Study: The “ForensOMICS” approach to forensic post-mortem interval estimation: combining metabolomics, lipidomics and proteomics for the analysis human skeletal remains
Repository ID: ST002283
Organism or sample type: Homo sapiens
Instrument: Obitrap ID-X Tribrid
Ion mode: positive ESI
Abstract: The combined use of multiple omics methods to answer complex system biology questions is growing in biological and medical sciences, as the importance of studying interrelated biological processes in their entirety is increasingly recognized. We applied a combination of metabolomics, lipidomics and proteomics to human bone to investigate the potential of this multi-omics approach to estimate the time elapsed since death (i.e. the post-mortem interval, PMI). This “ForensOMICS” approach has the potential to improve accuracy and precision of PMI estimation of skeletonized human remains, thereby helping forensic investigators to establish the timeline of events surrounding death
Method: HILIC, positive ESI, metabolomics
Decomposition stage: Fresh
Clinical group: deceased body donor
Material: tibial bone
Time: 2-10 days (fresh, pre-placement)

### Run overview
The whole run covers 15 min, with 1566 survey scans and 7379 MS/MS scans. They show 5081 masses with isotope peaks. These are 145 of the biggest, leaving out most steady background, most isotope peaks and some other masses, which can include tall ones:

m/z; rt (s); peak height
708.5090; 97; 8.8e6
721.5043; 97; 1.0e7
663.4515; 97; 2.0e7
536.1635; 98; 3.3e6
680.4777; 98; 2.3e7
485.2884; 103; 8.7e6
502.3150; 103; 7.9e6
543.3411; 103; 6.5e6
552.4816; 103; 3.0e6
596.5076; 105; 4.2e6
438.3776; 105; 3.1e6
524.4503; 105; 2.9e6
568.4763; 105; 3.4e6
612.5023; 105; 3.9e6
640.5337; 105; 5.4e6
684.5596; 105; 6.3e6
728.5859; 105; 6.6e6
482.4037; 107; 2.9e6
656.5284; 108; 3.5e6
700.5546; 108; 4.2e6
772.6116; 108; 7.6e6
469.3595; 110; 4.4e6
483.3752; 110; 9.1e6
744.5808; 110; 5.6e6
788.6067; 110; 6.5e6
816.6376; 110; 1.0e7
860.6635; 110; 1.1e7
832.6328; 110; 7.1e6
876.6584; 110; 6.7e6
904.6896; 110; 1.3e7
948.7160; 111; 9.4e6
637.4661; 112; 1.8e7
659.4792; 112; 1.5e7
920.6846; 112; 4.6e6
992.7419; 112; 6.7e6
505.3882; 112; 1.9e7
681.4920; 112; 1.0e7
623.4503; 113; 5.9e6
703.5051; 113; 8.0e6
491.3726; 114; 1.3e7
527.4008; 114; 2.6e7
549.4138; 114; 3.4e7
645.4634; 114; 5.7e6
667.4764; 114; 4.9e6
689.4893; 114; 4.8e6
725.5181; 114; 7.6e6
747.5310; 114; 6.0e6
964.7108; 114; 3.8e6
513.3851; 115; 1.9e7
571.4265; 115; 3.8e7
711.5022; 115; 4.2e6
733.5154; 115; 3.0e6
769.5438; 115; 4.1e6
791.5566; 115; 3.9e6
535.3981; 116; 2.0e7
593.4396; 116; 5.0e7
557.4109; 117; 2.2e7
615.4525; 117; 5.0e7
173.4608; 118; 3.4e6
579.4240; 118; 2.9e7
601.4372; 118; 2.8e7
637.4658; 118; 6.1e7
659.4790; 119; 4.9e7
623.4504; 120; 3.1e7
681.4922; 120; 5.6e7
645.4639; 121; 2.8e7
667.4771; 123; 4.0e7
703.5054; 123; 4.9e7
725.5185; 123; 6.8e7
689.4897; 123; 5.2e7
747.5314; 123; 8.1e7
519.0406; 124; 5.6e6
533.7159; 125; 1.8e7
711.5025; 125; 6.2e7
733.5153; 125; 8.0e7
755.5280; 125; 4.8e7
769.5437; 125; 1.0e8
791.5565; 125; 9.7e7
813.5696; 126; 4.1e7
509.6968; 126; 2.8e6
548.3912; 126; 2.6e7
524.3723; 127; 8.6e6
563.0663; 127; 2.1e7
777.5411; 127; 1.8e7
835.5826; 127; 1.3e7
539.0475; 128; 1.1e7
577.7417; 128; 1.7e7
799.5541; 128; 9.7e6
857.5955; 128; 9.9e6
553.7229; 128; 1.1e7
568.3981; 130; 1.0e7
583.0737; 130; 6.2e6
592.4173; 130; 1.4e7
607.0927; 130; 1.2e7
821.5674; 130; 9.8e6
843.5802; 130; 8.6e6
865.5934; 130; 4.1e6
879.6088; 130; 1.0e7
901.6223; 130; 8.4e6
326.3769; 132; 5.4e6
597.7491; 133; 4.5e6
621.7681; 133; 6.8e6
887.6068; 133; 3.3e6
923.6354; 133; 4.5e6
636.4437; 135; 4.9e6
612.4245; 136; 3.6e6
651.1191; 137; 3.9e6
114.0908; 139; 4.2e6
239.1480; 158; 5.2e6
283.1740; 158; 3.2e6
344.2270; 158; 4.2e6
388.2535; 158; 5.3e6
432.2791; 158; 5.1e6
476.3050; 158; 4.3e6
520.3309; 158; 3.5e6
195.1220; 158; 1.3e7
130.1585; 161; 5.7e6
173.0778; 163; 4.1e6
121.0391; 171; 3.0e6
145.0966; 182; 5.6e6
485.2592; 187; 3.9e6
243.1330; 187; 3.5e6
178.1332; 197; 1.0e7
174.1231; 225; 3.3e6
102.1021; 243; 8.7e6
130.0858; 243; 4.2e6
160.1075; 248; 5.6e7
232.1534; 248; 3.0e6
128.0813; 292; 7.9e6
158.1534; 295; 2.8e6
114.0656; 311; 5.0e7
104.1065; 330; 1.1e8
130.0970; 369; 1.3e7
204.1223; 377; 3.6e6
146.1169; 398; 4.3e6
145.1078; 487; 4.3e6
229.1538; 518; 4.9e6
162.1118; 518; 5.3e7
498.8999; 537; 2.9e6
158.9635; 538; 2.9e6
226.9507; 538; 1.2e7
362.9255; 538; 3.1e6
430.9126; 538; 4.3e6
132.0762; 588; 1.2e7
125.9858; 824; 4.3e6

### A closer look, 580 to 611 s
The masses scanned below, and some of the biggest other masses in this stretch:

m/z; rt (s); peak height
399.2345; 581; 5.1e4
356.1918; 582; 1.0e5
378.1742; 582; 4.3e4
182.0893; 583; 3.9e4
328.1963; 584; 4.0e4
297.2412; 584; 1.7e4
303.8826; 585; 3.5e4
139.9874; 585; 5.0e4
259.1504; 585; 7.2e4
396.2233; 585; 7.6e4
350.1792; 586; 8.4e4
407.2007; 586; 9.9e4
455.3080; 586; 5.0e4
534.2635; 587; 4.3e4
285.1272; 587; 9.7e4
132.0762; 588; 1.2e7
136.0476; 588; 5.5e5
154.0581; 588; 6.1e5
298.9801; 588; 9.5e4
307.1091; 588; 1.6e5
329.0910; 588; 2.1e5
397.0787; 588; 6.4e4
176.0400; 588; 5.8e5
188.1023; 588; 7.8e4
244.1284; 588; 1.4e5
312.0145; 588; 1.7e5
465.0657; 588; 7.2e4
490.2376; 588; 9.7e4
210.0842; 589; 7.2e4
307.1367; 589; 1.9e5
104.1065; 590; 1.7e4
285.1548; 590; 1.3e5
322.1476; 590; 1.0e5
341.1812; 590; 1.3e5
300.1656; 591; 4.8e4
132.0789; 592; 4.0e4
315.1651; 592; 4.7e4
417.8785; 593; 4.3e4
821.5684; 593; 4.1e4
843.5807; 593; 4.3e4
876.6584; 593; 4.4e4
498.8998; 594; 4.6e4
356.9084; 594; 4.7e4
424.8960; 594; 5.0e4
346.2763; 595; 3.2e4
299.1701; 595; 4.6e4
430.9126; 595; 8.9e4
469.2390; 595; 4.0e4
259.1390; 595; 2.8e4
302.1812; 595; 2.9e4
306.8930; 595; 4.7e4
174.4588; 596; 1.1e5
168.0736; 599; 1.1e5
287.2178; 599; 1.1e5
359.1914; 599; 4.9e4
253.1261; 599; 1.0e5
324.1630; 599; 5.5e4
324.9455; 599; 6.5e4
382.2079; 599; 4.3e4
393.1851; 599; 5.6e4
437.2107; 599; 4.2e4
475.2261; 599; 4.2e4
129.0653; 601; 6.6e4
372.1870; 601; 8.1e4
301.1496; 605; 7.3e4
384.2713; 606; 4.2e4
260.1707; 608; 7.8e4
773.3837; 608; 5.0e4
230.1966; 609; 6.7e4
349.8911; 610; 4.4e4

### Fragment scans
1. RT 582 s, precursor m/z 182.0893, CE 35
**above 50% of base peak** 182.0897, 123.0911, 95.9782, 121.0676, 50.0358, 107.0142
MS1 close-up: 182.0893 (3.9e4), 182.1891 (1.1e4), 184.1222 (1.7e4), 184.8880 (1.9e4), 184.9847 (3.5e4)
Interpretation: Tentative composition C6H13N3NaO2+. Another ion of the same compound would help confirm this.

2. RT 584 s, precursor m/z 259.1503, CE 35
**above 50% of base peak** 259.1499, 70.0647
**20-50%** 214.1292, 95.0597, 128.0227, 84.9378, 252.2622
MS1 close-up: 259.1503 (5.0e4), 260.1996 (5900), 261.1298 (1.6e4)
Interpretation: Tentative composition C9H19N6O3+. This scan alone may not settle the call.
Fragment ions:
  70.0647 = C4H8N+
  95.0597 = C5H7N2+
  214.1292 = C8H16N5O2+ (loss of CH3NO)
  259.1499 = C9H19N6O3+ precursor

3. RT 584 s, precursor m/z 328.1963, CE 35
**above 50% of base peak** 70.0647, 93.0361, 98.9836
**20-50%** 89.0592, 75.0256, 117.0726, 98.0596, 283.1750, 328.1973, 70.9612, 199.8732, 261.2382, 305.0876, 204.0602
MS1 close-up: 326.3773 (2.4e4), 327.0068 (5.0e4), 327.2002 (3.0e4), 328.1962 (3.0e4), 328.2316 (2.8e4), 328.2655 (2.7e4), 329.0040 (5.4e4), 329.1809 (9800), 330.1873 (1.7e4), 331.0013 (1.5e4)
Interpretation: Tentative composition C14H26N5O4+. This scan alone may not settle the call. Much of the strong signal is not assigned to this ion. The spectrum may be mixed.

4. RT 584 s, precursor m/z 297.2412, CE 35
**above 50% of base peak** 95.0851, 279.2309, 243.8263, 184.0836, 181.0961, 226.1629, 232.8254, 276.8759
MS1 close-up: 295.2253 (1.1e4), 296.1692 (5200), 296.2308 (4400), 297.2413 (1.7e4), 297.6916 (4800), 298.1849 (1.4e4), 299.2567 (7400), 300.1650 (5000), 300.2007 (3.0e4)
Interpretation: A weak lead: FA 18:2;O, C18H32O3, [M+H]+. Much of the strong signal is not assigned to this ion.

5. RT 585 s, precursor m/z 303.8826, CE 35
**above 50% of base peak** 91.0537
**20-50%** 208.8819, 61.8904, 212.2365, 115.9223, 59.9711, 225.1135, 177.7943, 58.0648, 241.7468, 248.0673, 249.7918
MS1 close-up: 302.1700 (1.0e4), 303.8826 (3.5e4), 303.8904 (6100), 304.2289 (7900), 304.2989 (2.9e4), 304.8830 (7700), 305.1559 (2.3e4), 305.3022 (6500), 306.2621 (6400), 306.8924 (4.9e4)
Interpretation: Likely inorganic or metal-containing ion. This scan alone may not settle the call. The spectrum may be mixed.

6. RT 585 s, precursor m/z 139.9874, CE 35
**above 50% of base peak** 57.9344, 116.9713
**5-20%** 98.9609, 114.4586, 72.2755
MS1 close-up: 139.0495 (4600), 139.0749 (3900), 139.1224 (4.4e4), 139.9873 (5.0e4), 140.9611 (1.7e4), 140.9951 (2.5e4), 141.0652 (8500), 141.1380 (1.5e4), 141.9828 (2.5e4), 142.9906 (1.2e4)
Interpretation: Likely inorganic or metal-containing ion.

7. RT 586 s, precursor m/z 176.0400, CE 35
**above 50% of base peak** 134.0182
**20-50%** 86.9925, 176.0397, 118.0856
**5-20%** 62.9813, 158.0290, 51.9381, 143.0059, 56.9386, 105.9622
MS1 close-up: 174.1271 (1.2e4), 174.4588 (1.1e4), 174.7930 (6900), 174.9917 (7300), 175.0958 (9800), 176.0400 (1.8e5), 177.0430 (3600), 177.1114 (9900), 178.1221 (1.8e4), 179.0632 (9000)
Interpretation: Mass differences fit H2O to 158.0290.

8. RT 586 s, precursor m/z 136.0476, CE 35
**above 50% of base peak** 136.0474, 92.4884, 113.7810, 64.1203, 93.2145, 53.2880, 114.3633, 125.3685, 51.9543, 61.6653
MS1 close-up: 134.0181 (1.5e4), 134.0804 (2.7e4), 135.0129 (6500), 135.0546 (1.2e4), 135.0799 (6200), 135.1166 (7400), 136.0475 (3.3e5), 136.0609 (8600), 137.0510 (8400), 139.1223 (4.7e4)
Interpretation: Tentative composition C4H7N3NaO+. Another ion of the same compound would help confirm this. Much of the strong signal is not assigned to this ion.

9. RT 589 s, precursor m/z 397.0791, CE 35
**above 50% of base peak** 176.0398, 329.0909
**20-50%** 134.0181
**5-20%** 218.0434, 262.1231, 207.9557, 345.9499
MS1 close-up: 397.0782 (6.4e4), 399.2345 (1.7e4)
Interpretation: Candidate ion formulas, none certain: C15H17N4O7S+, score 0.10.

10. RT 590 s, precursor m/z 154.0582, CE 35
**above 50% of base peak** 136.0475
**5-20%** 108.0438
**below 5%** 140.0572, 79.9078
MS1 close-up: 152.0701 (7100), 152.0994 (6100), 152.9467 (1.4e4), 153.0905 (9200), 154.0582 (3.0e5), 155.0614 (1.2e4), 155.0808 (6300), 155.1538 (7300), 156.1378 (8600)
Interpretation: Likely formula C4H9N3O2 ([M+Na]+, ion C4H9N3NaO2+).
Fragment ions:
  136.0475 = C4H7N3NaO+ (loss of H2O)
Candidates for C4H9N3O2 [M+Na]+, with the chance of each:
  Creatine, CN(CC(=O)O)C(=N)N 0.36
  other 0.64

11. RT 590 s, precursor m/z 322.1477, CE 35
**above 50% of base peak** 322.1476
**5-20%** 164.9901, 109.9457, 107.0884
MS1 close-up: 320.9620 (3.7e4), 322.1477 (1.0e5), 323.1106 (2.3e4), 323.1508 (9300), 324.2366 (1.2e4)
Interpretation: Tentative composition C12H21N5NaO4+. This scan alone may not settle the call.

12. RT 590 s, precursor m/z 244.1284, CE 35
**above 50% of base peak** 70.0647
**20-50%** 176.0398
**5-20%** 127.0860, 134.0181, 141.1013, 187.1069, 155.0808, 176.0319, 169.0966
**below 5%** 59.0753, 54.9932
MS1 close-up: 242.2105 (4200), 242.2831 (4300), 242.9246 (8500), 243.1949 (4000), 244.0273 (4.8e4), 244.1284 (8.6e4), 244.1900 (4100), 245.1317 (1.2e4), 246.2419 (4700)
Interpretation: Likely formula C10H17N3O4 ([M+H]+, ion C10H18N3O4+).
Fragment ions:
  70.0647 = C4H8N+
  127.0860 = C6H11N2O+
  141.1013 = C7H13N2O+
  155.0808 = C7H11N2O2+ (loss of C3H7NO2)
  169.0966 = C8H13N2O2+ (loss of C2H5NO2)
  187.1069 = C8H15N2O3+ (loss of C2H3NO)
Candidates for C10H17N3O4 [M+H]+, with the chance of each:
  Gly-Pro-Ala, CC(NC(=O)C1CCCN1C(=O)CN)C(=O)O 0.21
  Pro-Ala-Gly, CC(NC(=O)C1CCCN1)C(=O)NCC(=O)O 0.05
  other 0.74

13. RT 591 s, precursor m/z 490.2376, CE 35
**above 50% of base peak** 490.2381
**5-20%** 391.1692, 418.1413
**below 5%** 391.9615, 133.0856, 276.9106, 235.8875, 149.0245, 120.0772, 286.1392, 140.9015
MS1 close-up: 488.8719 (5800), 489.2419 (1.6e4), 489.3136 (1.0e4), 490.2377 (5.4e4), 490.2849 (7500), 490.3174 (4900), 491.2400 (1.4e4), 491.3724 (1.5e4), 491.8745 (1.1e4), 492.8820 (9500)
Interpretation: Tentative composition C20H33N7NaO6+. Another ion of the same compound would help confirm this.
Fragment ions:
  120.0772 = C6H11NNa+
  133.0856 = C6H13O3+
  418.1413 = C15H21N7NaO6+ (loss of C5H12)
  490.2381 = C20H33N7NaO6+ precursor

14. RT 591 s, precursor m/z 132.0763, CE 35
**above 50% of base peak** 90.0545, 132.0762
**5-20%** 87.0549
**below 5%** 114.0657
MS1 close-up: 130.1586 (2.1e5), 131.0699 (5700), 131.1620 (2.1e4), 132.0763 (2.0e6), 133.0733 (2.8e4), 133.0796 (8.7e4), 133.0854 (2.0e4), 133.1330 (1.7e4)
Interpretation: Appears at about the same time as scan 10, and the two masses fit one molecule, C4H9N3O2, as [M+Na]+ there and [M+H]+ here. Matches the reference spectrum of Creatine. Formula C4H9N3O2, ion [M+H]+, structure CN(CC(=O)O)C(=N)N.
Fragment ions:
  87.0549 = C3H7N2O+ (loss of CH3NO)
  90.0545 = C3H8NO2+ (loss of CH2N2)
  114.0657 = C4H8N3O+ (loss of H2O)
  132.0762 = C4H10N3O2+ precursor

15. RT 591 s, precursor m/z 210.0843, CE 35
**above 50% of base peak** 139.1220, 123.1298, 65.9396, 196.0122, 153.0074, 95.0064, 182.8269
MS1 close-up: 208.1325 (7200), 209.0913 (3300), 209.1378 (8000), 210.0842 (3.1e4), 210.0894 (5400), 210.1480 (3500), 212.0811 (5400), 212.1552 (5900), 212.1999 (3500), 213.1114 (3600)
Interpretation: Ion formula C7H13N3NaO3+; adduct and structure open. Another ion of the same compound would help confirm this. Much of the strong signal is not assigned to this ion.

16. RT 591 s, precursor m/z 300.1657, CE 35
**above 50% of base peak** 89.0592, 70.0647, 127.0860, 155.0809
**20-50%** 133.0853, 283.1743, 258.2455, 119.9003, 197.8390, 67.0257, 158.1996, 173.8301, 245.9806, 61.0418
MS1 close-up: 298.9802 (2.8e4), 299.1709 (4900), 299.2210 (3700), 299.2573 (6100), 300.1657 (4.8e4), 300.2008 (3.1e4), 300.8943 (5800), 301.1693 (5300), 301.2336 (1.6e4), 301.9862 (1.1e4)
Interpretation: Likely formula C12H21N5O4 ([M+H]+, ion C12H22N5O4+). This scan alone may not settle the call.
Fragment ions:
  70.0647 = C4H8N+
  89.0592 = C4H9O2+
  127.0860 = C6H11N2O+
  133.0853 = C6H13O3+
  155.0809 = C7H11N2O2+
Candidates for C12H21N5O4 [M+H]+, with the chance of each:
  CC(NC(=O)C1CCCN1C(=O)CN)C(=O)NCC(N)=O (in silico) 0.19
  other 0.81

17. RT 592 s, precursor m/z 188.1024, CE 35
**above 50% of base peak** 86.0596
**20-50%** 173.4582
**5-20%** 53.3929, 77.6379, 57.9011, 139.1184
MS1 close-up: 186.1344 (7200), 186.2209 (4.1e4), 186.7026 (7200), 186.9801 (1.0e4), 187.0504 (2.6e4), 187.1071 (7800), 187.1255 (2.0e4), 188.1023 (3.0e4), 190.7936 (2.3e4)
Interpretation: Likely formula C7H13N3O3 ([M+H]+, ion C7H14N3O3+).
Fragment ions:
  86.0596 = C4H8NO+

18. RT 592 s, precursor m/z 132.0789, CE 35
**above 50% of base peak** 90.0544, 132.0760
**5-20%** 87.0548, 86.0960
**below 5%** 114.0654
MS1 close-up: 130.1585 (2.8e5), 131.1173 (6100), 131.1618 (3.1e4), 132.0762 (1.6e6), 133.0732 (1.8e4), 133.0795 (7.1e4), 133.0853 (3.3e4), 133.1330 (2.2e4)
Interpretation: Unassigned.

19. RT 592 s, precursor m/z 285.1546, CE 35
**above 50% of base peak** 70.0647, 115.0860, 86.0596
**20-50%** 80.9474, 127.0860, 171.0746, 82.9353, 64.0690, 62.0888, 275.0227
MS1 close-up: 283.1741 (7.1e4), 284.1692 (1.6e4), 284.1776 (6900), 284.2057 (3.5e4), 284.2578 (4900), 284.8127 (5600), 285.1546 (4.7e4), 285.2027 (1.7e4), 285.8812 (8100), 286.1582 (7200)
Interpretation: Likely formula C12H20N4O4 ([M+H]+, ion C12H21N4O4+). Class: Carboxylic acids and derivatives.
Fragment ions:
  70.0647 = C4H8N+
  86.0596 = C4H8NO+
  115.0860 = C5H11N2O+
  127.0860 = C6H11N2O+
  171.0746 = C7H11N2O3+
Candidates for C12H20N4O4 [M+H]+, with the chance of each:
  NC(=O)C1CCCN1C(=O)CNC(=O)C1CC(O)CN1 (in silico) 0.21
  other 0.79

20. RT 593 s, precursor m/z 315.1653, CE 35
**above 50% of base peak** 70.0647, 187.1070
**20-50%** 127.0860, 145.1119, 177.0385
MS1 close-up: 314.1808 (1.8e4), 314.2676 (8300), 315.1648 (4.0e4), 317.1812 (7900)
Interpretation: Tentative composition C13H23N4O5+.
Fragment ions:
  70.0647 = C4H8N+
  127.0860 = C6H11N2O+
  187.1070 = C8H15N2O3+
Candidates for C13H22N4O5 [M+H]+, with the chance of each:
  Gln-Pro-Ala, CC(NC(=O)C1CCCN1C(=O)C(N)CCC(N)=O)C(=O)O 0.33
  CC(NC(=O)C1CCCN1C(=O)C(C)NC(=O)CN)C(=O)O 0.03
  other 0.64

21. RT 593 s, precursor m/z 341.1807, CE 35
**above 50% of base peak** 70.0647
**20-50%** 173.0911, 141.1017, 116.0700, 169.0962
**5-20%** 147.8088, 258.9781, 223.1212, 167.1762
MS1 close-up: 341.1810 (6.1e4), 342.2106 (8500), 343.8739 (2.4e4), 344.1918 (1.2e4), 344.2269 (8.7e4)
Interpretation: Likely formula C15H24N4O5 ([M+H]+, ion C15H25N4O5+). Class: Polypeptides.
Fragment ions:
  70.0647 = C4H8N+
  116.0700 = C5H10NO2+
  141.1017 = C7H13N2O+
  169.0962 = C8H13N2O2+
  173.0911 = C7H13N2O3+
Candidates for C15H24N4O5 [M+H]+, with the chance of each:
  CC(NC(=O)C1CCCN1)C(=O)NCC(=O)N1CCCC1C(=O)O (in silico) 0.23
  other 0.77

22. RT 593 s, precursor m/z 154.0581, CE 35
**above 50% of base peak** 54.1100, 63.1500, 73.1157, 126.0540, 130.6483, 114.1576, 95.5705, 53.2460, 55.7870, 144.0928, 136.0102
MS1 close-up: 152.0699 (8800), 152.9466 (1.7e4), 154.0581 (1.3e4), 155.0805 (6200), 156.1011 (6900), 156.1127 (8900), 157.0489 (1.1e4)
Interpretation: Appears at about the same time as scan 14, and together they fit one molecule, C4H9N3O2, as [M+H]+ there and [M+Na]+ here. The ion is then C4H9N3NaO2+.

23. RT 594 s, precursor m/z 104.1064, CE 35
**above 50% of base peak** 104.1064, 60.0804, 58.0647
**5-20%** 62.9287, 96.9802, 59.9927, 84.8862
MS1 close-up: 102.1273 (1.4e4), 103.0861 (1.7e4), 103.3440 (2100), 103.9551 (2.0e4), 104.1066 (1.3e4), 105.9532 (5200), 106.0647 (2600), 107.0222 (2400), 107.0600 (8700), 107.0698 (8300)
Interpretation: Ion formula C5H14NO+; adduct and structure open.
Fragment ions:
  58.0647 = C3H8N+ (loss of C2H6O)
  60.0804 = C3H10N+ (loss of C2H4O)
  104.1064 = C5H14NO+ precursor

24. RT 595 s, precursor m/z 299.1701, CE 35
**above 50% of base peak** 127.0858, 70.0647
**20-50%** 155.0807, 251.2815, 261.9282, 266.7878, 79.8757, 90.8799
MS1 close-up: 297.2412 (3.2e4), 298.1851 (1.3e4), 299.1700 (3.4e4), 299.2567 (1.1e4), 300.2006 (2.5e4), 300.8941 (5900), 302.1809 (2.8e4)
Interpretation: Tentative composition C13H23N4O4+. This scan alone may not settle the call.
Fragment ions:
  70.0647 = C4H8N+
  127.0858 = C6H11N2O+
  155.0807 = C7H11N2O2+

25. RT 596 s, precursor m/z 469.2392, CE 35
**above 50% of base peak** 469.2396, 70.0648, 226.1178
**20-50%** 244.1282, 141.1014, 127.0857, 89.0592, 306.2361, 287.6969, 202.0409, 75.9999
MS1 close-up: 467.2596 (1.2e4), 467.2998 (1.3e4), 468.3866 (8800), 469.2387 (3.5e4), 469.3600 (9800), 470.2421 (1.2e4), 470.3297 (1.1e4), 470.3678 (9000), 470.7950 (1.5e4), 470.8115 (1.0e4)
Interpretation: Likely formula C20H32N6O7 ([M+H]+, ion C20H33N6O7+). This scan alone may not settle the call.
Fragment ions:
  70.0648 = C4H8N+
  89.0592 = C4H9O2+
  127.0857 = C6H11N2O+
  141.1014 = C7H13N2O+
  226.1178 = C10H16N3O3+
  244.1282 = C10H18N3O4+
  469.2396 = C20H33N6O7+ precursor

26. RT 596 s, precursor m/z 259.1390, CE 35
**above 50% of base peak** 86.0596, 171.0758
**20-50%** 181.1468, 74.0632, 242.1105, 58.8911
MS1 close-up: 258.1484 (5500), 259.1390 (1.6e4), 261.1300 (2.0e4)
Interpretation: Tentative composition C10H19N4O4+.
Fragment ions:
  86.0596 = C4H8NO+
  171.0758 = C7H11N2O3+ (loss of C3H8N2O)

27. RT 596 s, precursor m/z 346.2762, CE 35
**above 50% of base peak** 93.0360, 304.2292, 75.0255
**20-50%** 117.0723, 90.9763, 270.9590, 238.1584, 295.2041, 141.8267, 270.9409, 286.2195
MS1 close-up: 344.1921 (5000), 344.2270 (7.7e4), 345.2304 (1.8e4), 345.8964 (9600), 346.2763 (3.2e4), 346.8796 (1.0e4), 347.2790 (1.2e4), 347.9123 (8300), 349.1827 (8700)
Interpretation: Mass differences fit C3H6 to 304.2292. Candidate ion formulas, none certain: C19H40NO2S+, score 0.09.

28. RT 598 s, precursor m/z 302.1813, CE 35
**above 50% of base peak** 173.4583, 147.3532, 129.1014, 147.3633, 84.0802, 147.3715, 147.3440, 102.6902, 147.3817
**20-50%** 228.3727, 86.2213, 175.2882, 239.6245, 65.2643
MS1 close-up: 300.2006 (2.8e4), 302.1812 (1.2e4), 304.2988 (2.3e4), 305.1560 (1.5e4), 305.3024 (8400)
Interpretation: Ion formula C12H24N5O4+; adduct and structure open. Another ion of the same compound would help confirm this. Much of the strong signal is not assigned to this ion.

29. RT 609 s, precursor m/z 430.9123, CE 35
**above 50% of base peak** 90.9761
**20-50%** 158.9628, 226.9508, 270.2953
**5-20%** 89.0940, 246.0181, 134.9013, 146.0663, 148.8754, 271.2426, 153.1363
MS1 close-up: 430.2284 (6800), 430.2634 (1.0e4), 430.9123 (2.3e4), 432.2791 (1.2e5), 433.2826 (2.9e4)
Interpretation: Likely salt cluster ion.

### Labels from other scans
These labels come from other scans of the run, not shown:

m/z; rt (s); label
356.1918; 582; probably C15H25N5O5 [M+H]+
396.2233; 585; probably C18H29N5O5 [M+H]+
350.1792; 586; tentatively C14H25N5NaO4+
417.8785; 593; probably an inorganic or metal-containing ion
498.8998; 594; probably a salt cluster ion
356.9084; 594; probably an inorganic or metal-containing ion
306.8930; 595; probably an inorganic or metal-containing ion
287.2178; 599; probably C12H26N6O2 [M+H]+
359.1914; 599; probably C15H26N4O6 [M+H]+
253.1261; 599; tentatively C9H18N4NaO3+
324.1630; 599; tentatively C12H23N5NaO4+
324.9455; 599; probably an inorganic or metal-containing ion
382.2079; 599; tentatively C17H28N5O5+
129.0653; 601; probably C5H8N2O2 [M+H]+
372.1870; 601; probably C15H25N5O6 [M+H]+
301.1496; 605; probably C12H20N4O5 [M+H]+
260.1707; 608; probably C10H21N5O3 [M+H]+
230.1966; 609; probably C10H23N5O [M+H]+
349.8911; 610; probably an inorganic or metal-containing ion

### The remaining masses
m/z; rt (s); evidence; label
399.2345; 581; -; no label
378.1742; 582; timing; probably [M+Na]+ of the molecule that gives 356.1918 (C15H25N5O5)
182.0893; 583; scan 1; tentatively C6H13N3NaO2+
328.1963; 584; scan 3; tentatively C14H26N5O4+ (the spectrum may be mixed)
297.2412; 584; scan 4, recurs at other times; tentatively FA 18:2;O, C18H32O3 [M+H]+ (the spectrum may be mixed) (perhaps background, or a peak's tail)
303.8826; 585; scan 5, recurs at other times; probably an inorganic or metal-containing ion (perhaps background, or a peak's tail)
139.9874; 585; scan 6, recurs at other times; probably an inorganic or metal-containing ion (perhaps background, or a peak's tail)
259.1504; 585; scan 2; tentatively C9H19N6O3+
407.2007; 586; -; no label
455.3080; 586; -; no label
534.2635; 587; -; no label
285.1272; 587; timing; probably [2M+Na]+ of the molecule that gives 132.0762 (putatively Creatine)
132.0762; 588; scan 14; putatively Creatine, C4H9N3O2 [M+H]+
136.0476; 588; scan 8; tentatively C4H7N3NaO+ (the spectrum may be mixed)
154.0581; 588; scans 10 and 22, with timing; probably [M+Na]+ of the molecule that gives 132.0762 (putatively Creatine)
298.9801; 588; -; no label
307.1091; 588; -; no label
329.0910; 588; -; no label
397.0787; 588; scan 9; no label
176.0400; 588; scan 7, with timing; probably [M+2Na-H]+ of the molecule that gives 132.0762 (putatively Creatine)
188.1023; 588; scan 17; probably C7H13N3O3 [M+H]+
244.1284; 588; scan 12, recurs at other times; probably C10H17N3O4 [M+H]+ (perhaps background, or a peak's tail)
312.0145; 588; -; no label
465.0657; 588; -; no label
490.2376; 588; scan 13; tentatively C20H33N7NaO6+
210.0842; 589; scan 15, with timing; probably [M+Na]+ of the molecule that gives 188.1023 (C7H13N3O3)
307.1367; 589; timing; probably [M+Na]+ of the molecule that gives 285.1548 (C12H20N4O4)
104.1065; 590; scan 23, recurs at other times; C5H14NO+ (perhaps background, or a peak's tail)
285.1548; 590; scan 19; probably C12H20N4O4 [M+H]+
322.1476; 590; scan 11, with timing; probably [M+Na]+ of the molecule that gives 300.1656 (C12H21N5O4)
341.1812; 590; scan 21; probably C15H24N4O5 [M+H]+
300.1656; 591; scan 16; probably C12H21N5O4 [M+H]+
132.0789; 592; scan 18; no label
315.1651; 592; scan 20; tentatively C13H23N4O5+
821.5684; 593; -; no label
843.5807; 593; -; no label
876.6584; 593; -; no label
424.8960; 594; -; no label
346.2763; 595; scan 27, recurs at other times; no label (perhaps background, or a peak's tail)
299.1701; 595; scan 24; tentatively C13H23N4O4+
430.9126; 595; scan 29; probably a salt cluster ion
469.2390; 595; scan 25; probably C20H32N6O7 [M+H]+
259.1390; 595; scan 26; tentatively C10H19N4O4+
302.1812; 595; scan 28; probably C12H24N5O4+ (the spectrum may be mixed)
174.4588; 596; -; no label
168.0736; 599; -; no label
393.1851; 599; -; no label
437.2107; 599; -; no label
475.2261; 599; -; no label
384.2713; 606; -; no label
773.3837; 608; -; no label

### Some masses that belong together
- At 582 s, 2 masses probably come from one molecule, C15H25N5O5: 356.1918 [M+H]+ and 378.1742 [M+Na]+.
- At 588 s, 4 masses probably come from one molecule, putatively Creatine (C4H9N3O2): 132.0762 [M+H]+, 154.0581 [M+Na]+, 176.0400 [M+2Na-H]+ and 285.1272 [2M+Na]+.
- At 588 s, 2 masses probably come from one molecule, C7H13N3O3: 188.1023 [M+H]+ and 210.0842 [M+Na]+.
- At 590 s, 2 masses probably come from one molecule, C12H20N4O4: 285.1548 [M+H]+ and 307.1367 [M+Na]+.
- At 591 s, 2 masses probably come from one molecule, C12H21N5O4: 300.1656 [M+H]+ and 322.1476 [M+Na]+.